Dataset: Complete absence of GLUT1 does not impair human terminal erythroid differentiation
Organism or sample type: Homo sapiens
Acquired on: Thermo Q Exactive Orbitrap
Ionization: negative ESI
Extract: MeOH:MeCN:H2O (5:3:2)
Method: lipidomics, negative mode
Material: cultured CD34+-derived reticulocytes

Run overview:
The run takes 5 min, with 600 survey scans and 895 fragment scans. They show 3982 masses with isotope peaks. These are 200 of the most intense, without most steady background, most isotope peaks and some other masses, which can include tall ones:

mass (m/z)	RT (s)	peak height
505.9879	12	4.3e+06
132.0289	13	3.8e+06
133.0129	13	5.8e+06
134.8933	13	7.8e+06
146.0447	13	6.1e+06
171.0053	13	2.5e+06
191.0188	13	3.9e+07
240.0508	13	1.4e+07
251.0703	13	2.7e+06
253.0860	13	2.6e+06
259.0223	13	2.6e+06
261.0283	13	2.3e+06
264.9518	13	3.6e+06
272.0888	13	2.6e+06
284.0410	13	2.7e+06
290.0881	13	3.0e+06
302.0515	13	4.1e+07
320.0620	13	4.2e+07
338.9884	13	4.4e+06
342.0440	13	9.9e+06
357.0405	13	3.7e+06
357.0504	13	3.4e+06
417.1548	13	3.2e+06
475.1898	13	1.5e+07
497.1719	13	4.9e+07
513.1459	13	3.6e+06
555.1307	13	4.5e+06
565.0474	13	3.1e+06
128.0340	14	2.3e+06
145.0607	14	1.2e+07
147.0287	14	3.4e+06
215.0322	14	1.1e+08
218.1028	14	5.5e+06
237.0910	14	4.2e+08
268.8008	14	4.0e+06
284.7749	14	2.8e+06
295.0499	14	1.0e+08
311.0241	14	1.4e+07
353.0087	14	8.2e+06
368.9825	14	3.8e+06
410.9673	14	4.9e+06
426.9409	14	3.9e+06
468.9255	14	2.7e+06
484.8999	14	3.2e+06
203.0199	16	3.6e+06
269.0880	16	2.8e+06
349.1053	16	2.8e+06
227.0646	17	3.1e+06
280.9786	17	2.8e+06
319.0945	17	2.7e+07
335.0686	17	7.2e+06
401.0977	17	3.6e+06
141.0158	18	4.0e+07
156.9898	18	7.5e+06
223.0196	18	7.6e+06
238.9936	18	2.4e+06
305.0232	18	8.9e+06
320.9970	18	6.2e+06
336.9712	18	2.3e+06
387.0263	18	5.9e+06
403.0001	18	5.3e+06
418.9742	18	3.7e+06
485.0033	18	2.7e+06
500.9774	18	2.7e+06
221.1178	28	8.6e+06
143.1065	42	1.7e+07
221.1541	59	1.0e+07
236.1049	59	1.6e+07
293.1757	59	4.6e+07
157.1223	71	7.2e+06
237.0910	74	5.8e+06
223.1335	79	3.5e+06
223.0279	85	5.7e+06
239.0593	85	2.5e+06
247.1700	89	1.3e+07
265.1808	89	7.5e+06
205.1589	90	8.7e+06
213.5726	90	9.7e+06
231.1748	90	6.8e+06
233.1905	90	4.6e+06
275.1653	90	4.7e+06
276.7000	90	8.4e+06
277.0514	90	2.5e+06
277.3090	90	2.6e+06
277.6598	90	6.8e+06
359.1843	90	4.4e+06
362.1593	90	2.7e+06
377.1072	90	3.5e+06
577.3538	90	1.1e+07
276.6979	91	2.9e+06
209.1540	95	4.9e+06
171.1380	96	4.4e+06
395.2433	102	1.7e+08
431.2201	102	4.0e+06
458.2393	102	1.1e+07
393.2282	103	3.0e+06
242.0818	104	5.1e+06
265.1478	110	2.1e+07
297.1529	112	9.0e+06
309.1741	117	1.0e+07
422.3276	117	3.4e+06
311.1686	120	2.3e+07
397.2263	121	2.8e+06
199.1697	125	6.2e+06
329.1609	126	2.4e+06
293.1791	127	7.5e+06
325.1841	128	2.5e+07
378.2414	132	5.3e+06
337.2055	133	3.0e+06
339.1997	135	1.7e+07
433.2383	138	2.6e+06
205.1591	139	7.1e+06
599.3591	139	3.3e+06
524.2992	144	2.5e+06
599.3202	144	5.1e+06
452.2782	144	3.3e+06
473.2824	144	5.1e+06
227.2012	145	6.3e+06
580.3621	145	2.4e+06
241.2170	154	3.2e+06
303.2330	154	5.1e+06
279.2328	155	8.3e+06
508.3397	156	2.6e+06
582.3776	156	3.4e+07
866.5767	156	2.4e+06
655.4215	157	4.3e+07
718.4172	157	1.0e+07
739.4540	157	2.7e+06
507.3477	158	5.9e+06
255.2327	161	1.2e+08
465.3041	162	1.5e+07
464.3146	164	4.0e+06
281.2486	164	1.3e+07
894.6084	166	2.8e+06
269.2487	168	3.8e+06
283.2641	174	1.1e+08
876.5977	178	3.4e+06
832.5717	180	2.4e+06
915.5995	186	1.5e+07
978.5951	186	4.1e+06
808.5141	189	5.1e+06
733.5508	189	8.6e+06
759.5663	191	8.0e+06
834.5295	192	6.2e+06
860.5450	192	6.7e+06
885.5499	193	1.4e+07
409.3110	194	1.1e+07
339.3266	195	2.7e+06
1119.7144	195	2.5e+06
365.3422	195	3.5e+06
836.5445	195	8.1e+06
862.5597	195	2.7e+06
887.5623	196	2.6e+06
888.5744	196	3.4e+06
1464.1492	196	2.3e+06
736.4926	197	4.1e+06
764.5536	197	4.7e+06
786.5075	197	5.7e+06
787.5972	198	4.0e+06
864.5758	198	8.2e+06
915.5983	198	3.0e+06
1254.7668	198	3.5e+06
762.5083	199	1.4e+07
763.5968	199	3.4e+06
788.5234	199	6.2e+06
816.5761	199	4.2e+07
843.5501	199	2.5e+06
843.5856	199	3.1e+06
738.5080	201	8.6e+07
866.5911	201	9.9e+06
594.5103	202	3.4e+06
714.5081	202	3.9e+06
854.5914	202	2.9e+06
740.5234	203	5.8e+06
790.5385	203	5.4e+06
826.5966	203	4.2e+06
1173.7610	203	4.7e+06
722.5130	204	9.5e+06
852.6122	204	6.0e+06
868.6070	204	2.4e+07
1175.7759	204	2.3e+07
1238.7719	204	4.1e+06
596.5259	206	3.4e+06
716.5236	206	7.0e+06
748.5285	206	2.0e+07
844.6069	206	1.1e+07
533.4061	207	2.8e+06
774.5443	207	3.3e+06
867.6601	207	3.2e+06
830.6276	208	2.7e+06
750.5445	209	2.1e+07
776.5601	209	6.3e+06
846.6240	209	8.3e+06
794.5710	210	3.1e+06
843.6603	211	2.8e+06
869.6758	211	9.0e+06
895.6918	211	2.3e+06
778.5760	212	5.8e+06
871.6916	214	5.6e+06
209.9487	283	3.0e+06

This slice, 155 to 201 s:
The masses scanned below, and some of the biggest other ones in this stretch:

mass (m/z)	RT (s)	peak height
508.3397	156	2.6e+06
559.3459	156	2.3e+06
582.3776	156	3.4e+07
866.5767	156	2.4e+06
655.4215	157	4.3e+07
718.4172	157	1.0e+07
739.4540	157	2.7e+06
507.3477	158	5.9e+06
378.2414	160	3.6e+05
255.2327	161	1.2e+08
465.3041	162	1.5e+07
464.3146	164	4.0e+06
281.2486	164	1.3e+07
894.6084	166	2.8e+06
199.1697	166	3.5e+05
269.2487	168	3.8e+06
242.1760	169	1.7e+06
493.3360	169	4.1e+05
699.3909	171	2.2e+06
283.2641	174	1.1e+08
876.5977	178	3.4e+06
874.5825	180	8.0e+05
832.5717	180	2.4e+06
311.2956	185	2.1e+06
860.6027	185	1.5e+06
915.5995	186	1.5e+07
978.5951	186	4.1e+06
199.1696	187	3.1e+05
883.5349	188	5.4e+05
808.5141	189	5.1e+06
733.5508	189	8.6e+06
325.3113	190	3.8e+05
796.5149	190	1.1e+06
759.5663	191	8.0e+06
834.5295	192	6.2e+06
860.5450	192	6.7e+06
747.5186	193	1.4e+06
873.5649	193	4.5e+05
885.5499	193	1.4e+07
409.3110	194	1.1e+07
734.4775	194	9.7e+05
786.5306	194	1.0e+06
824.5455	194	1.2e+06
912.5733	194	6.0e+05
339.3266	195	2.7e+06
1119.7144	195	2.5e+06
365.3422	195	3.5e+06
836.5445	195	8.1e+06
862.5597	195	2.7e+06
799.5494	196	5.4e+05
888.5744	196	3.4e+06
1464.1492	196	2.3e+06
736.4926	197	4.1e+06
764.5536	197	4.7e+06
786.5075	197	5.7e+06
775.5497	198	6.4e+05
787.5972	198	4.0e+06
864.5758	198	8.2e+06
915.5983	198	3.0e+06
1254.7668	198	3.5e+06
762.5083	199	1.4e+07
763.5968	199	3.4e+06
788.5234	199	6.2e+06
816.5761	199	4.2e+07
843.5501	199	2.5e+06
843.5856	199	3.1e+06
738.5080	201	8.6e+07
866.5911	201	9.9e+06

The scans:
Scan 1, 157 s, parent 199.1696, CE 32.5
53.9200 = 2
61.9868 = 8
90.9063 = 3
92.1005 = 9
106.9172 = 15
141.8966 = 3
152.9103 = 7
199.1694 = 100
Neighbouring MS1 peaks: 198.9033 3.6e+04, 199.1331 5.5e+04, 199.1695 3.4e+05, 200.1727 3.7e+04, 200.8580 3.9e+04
Ion formula probably C12H23O2-.

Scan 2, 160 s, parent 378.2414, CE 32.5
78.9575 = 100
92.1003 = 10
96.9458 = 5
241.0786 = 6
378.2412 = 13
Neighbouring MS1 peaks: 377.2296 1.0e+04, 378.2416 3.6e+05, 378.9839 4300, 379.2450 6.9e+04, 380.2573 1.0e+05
The ion is C18H37NO5P-. Much of the strong signal is not assigned to this ion.

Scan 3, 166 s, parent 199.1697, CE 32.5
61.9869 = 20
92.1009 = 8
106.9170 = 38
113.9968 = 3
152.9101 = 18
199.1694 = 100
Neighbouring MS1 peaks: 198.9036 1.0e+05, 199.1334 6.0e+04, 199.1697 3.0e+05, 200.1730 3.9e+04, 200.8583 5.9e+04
Ion formula probably C12H23O2-.

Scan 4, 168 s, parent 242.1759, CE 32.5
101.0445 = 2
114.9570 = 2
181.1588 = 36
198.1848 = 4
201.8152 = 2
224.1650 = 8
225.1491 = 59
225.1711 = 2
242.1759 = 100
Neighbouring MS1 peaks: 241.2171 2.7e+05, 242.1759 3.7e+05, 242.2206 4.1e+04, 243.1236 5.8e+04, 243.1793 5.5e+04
Fragment formulas: 225.1491 C13H21O3-, 224.1650 C13H22NO2-, 198.1848 C12H24NO-, 181.1588 C12H21O-. C13H24NO3-; most likely C13H25NO3 as [M-H]-. No structure assigned. Estimated probability 1.00. Likely class: Fatty Acyls.
Structure candidates for C13H25NO3 [M-H]-, most likely first:
- 17% 13-amino-13-oxotridecanoic acid, NC(=O)CCCCCCCCCCCC(=O)O (in silico)
- 83% other

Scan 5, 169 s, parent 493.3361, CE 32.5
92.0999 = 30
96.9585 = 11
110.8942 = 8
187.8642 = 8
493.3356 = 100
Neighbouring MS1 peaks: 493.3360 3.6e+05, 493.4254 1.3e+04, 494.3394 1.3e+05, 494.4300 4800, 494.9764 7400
Ion formula probably C29H49O4S-.

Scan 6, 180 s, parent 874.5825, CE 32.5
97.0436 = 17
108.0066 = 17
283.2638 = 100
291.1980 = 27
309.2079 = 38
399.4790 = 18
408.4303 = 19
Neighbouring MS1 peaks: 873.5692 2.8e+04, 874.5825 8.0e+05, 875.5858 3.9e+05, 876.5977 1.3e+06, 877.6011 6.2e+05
C46H85NO12P-; most likely C44H82NO10P as [M+CH3COO]-. No structure assigned. Estimated probability 0.84. Likely class: Glycerophospholipids. This scan alone may not settle the call.

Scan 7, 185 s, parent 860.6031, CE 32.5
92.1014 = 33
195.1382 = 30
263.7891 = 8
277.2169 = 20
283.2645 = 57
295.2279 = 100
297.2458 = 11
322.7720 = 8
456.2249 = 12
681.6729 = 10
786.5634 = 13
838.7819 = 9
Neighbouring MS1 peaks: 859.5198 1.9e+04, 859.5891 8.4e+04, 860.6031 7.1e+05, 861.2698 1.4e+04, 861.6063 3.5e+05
Fragment formulas: 786.5634 C43H81NO9P-, 277.2169 C18H29O2-, 195.1382 C12H19O2-. Lipid PC 36:2;O (C44H84NO9P, [M+CH3COO]-); chains and positions are not fixed. Estimated probability 0.91.

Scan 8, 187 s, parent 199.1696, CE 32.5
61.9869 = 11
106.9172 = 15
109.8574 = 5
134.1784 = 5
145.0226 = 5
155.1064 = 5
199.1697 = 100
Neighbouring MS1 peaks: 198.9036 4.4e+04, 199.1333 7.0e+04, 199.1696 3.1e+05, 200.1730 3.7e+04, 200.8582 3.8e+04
Ion formula probably C12H23O2-.

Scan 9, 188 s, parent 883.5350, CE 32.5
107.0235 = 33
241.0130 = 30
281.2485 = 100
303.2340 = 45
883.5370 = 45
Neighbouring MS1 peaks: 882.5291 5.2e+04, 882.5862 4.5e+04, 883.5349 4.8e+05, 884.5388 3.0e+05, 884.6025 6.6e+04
C47H80O13P-; most likely C47H81O13P as [M-H]-. No structure assigned. Estimated probability 1.00. Likely class: Glycerophospholipids.

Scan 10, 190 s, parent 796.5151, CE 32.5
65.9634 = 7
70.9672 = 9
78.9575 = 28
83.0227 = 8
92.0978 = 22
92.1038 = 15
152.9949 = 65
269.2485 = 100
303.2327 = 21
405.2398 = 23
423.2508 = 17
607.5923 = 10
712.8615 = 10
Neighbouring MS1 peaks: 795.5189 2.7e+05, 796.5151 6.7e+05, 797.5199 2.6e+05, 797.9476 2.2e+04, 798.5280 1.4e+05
C43H75NO10P-; most likely C43H76NO10P as [M-H]-. No structure assigned. Estimated probability 0.96. Likely class: Glycerophospholipids.

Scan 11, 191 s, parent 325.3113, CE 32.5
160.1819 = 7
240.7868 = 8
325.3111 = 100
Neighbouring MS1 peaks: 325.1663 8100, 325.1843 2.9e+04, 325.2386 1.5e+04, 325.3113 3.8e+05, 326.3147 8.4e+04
Ion formula probably C21H41O2-. This scan alone may not settle the call.

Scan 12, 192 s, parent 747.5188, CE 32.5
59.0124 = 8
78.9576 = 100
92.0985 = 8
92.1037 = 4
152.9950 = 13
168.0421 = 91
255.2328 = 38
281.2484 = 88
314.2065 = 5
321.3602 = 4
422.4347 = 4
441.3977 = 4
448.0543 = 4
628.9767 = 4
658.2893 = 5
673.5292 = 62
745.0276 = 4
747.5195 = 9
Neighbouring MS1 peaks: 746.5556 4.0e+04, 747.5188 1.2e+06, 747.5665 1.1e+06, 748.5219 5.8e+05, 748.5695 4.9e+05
Assigned product ions: 281.2484 C18H33O2-, 255.2328 C16H31O2-, 152.9950 C3H6O5P-. Lipid: PG 16:0_18:1 (C40H77O10P, [M-H]-). Chain lengths come from the fragments; sn-positions and double-bond positions are open.

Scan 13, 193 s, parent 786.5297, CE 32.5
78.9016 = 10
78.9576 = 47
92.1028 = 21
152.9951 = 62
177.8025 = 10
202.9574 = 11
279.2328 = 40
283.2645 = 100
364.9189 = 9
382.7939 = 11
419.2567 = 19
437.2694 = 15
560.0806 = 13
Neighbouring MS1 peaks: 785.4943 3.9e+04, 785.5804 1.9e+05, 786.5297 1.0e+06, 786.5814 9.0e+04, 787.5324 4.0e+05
Assigned product ions: 279.2328 C18H31O2-, 152.9951 C3H6O5P-. The ion is C42H77NO10P-.

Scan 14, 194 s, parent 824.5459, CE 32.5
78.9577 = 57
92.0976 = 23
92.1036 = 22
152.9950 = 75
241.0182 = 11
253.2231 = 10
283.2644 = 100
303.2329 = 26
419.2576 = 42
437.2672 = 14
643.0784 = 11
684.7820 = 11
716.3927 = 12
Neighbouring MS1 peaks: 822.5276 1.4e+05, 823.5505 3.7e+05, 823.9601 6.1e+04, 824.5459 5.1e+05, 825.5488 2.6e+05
Fragments: 419.2576 C28H35O3-, 152.9950 C3H6O5P-. The ion is C45H79NO10P-.

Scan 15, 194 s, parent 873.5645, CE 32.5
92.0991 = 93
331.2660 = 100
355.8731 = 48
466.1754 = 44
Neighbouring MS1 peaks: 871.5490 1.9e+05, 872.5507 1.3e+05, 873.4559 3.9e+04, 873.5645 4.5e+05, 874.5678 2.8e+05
Ion formula probably C50H82O10P-.

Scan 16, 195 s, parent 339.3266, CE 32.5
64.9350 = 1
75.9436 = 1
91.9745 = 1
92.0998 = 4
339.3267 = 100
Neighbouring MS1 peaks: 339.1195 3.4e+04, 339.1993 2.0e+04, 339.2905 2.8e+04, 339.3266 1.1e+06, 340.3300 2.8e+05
Ion formula probably C22H43O2-. Possibly formed in the source.

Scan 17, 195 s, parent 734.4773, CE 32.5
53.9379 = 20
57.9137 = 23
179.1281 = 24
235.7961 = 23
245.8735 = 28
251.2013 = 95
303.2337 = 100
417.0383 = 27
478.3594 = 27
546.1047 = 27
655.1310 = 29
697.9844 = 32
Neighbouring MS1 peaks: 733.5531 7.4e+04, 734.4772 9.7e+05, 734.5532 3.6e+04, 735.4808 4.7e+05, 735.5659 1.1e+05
Assigned product ions: 251.2013 C16H27O2-, 179.1281 C8H19O4-. Ion formula probably C41H69NO8P-.

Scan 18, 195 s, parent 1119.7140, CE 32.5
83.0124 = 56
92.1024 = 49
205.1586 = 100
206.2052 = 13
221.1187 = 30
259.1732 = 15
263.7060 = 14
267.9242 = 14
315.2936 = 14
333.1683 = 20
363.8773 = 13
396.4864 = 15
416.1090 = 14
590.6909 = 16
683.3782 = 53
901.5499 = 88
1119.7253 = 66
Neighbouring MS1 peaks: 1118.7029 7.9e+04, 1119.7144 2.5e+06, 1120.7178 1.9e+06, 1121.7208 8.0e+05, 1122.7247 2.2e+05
Ion formula probably C69H99O12-. This scan alone may not settle the call.

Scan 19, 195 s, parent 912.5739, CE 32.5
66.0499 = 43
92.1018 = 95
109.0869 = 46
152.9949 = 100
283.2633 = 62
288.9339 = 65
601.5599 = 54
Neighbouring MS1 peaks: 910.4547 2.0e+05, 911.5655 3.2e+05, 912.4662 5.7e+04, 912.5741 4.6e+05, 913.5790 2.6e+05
Ion formula probably C50H84NNaO10P-. This ion alone may not settle the call.

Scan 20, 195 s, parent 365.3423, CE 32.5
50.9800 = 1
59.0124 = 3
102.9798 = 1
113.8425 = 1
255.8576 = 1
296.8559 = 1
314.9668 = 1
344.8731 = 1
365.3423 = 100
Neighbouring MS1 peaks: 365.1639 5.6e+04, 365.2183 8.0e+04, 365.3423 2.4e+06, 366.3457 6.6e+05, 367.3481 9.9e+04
Ion formula probably C24H45O2-.

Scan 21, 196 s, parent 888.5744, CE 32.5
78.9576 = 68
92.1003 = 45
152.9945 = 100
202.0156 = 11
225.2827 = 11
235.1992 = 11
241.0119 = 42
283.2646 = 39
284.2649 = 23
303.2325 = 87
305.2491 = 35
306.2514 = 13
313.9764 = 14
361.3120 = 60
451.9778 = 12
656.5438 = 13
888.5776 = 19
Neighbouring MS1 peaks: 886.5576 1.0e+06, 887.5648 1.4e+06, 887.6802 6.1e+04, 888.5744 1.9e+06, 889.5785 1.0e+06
Ion formula probably C50H83NO10P-. This scan alone may not settle the call.

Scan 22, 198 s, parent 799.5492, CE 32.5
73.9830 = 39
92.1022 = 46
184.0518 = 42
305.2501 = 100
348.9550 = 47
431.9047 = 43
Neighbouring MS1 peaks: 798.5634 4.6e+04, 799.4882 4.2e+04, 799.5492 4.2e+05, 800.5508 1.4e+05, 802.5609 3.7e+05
Ion formula probably C44H80O10P-. Much of the strong signal is not assigned to this ion.

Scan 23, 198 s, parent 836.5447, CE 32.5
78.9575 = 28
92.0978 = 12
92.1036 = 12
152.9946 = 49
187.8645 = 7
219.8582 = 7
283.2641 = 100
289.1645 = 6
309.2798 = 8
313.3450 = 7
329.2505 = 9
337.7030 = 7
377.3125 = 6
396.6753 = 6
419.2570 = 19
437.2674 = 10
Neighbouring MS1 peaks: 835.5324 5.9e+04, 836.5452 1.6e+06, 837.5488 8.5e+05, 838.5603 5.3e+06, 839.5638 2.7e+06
Assigned ions: 437.2674 C28H37O4-, 419.2570 C28H35O3-, 283.2641 C18H35O2-, 152.9946 C3H6O5P-. Lipid PS 40:5 (C46H80NO10P, [M-H]-); chains and positions are not fixed. Estimated probability 0.95.

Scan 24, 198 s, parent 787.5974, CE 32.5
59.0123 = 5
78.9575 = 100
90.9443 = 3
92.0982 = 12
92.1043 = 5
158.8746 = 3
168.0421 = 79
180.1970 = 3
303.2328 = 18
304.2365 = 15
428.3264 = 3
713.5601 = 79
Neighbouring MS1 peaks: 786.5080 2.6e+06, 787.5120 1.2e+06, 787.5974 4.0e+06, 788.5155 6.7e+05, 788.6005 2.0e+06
The ion is C43H84N2O8P-.

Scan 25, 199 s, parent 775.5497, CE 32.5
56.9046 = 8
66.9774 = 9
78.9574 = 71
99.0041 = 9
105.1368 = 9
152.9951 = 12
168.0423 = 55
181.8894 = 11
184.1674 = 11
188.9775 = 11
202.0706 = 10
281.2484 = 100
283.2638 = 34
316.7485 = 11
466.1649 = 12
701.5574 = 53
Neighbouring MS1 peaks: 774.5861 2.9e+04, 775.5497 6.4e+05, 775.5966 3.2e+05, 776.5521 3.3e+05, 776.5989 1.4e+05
Fragments: 283.2638 C18H35O2-, 281.2484 C18H33O2-, 152.9951 C3H6O5P-. phosphatidylglycerol (or its isomer BMP); PG 18:0_18:1; C42H81O10P; [M-H]-. Chain lengths come from the fragments; sn-positions and double-bond positions are open.

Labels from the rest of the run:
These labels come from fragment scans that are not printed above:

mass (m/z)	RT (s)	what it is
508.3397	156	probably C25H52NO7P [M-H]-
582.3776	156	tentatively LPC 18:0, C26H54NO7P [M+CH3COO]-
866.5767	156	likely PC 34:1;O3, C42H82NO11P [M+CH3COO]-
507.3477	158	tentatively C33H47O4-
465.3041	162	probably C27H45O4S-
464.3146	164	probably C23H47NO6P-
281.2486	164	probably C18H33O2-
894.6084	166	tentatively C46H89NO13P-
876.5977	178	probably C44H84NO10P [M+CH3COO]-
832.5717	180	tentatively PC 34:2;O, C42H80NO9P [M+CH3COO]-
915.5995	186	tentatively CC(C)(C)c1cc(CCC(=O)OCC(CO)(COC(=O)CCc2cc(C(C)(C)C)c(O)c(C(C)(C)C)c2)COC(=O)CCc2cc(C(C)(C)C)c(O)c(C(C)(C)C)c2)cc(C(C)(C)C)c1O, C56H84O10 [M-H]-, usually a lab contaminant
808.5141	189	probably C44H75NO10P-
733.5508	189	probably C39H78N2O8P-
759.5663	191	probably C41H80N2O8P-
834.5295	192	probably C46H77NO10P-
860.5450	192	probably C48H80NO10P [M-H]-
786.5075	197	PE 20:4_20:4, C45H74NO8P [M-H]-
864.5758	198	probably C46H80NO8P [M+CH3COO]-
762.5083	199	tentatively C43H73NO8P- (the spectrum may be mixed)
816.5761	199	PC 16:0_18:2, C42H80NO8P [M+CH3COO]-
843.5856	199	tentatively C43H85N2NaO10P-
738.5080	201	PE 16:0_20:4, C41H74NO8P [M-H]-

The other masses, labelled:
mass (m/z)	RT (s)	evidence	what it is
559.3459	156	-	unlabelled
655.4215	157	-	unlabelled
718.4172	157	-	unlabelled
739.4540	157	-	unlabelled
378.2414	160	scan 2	probably C18H37NO5P- (the spectrum may be mixed)
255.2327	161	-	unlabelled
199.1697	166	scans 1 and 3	tentatively C12H23O2-
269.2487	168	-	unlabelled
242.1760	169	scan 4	probably C13H25NO3 [M-H]-
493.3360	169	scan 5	tentatively C29H49O4S-
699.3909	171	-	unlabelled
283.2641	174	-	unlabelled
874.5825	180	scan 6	probably C44H82NO10P [M+CH3COO]-
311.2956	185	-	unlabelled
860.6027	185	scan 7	PC 36:2;O, C44H84NO9P [M+CH3COO]-
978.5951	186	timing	probably [M+NO3]- of the molecule that gives 915.5995 (C56H84O10), usually a lab contaminant
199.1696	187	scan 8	tentatively C12H23O2-
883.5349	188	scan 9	probably C47H81O13P [M-H]-
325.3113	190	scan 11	tentatively C21H41O2-
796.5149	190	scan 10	probably C43H76NO10P [M-H]-
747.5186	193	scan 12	PG 16:0_18:1 or its isomer BMP, C40H77O10P [M-H]-
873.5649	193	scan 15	tentatively C50H82O10P-
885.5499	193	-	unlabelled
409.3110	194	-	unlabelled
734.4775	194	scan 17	tentatively C41H69NO8P-
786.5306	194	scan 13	probably C42H77NO10P-
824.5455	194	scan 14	probably C45H79NO10P-
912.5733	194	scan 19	tentatively C50H84NNaO10P-
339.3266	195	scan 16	tentatively C22H43O2-
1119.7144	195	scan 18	tentatively C69H99O12-
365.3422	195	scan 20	tentatively C24H45O2-
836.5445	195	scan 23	PS 40:5, C46H80NO10P [M-H]-
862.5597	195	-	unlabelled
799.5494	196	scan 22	tentatively C44H80O10P- (the spectrum may be mixed)
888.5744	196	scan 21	tentatively C50H83NO10P-
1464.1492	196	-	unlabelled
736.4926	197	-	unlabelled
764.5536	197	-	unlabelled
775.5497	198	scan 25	PG 18:0_18:1 or its isomer BMP, C42H81O10P [M-H]-
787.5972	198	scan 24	probably C43H84N2O8P-
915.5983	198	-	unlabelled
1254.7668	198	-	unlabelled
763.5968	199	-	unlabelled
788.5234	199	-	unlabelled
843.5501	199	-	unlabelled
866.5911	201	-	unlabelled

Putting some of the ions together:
- At 186 s, 2 masses probably come from one molecule, tentatively CC(C)(C)c1cc(CCC(=O)OCC(CO)(COC(=O)CCc2cc(C(C)(C)C)c(O)c(C(C)(C)C)c2)COC(=O)CCc2cc(C(C)(C)C)c(O)c(C(C)(C)C)c2)cc(C(C)(C)C)c1O (C56H84O10), usually a lab contaminant: 915.5995 [M-H]- and 978.5951 [M+NO3]-.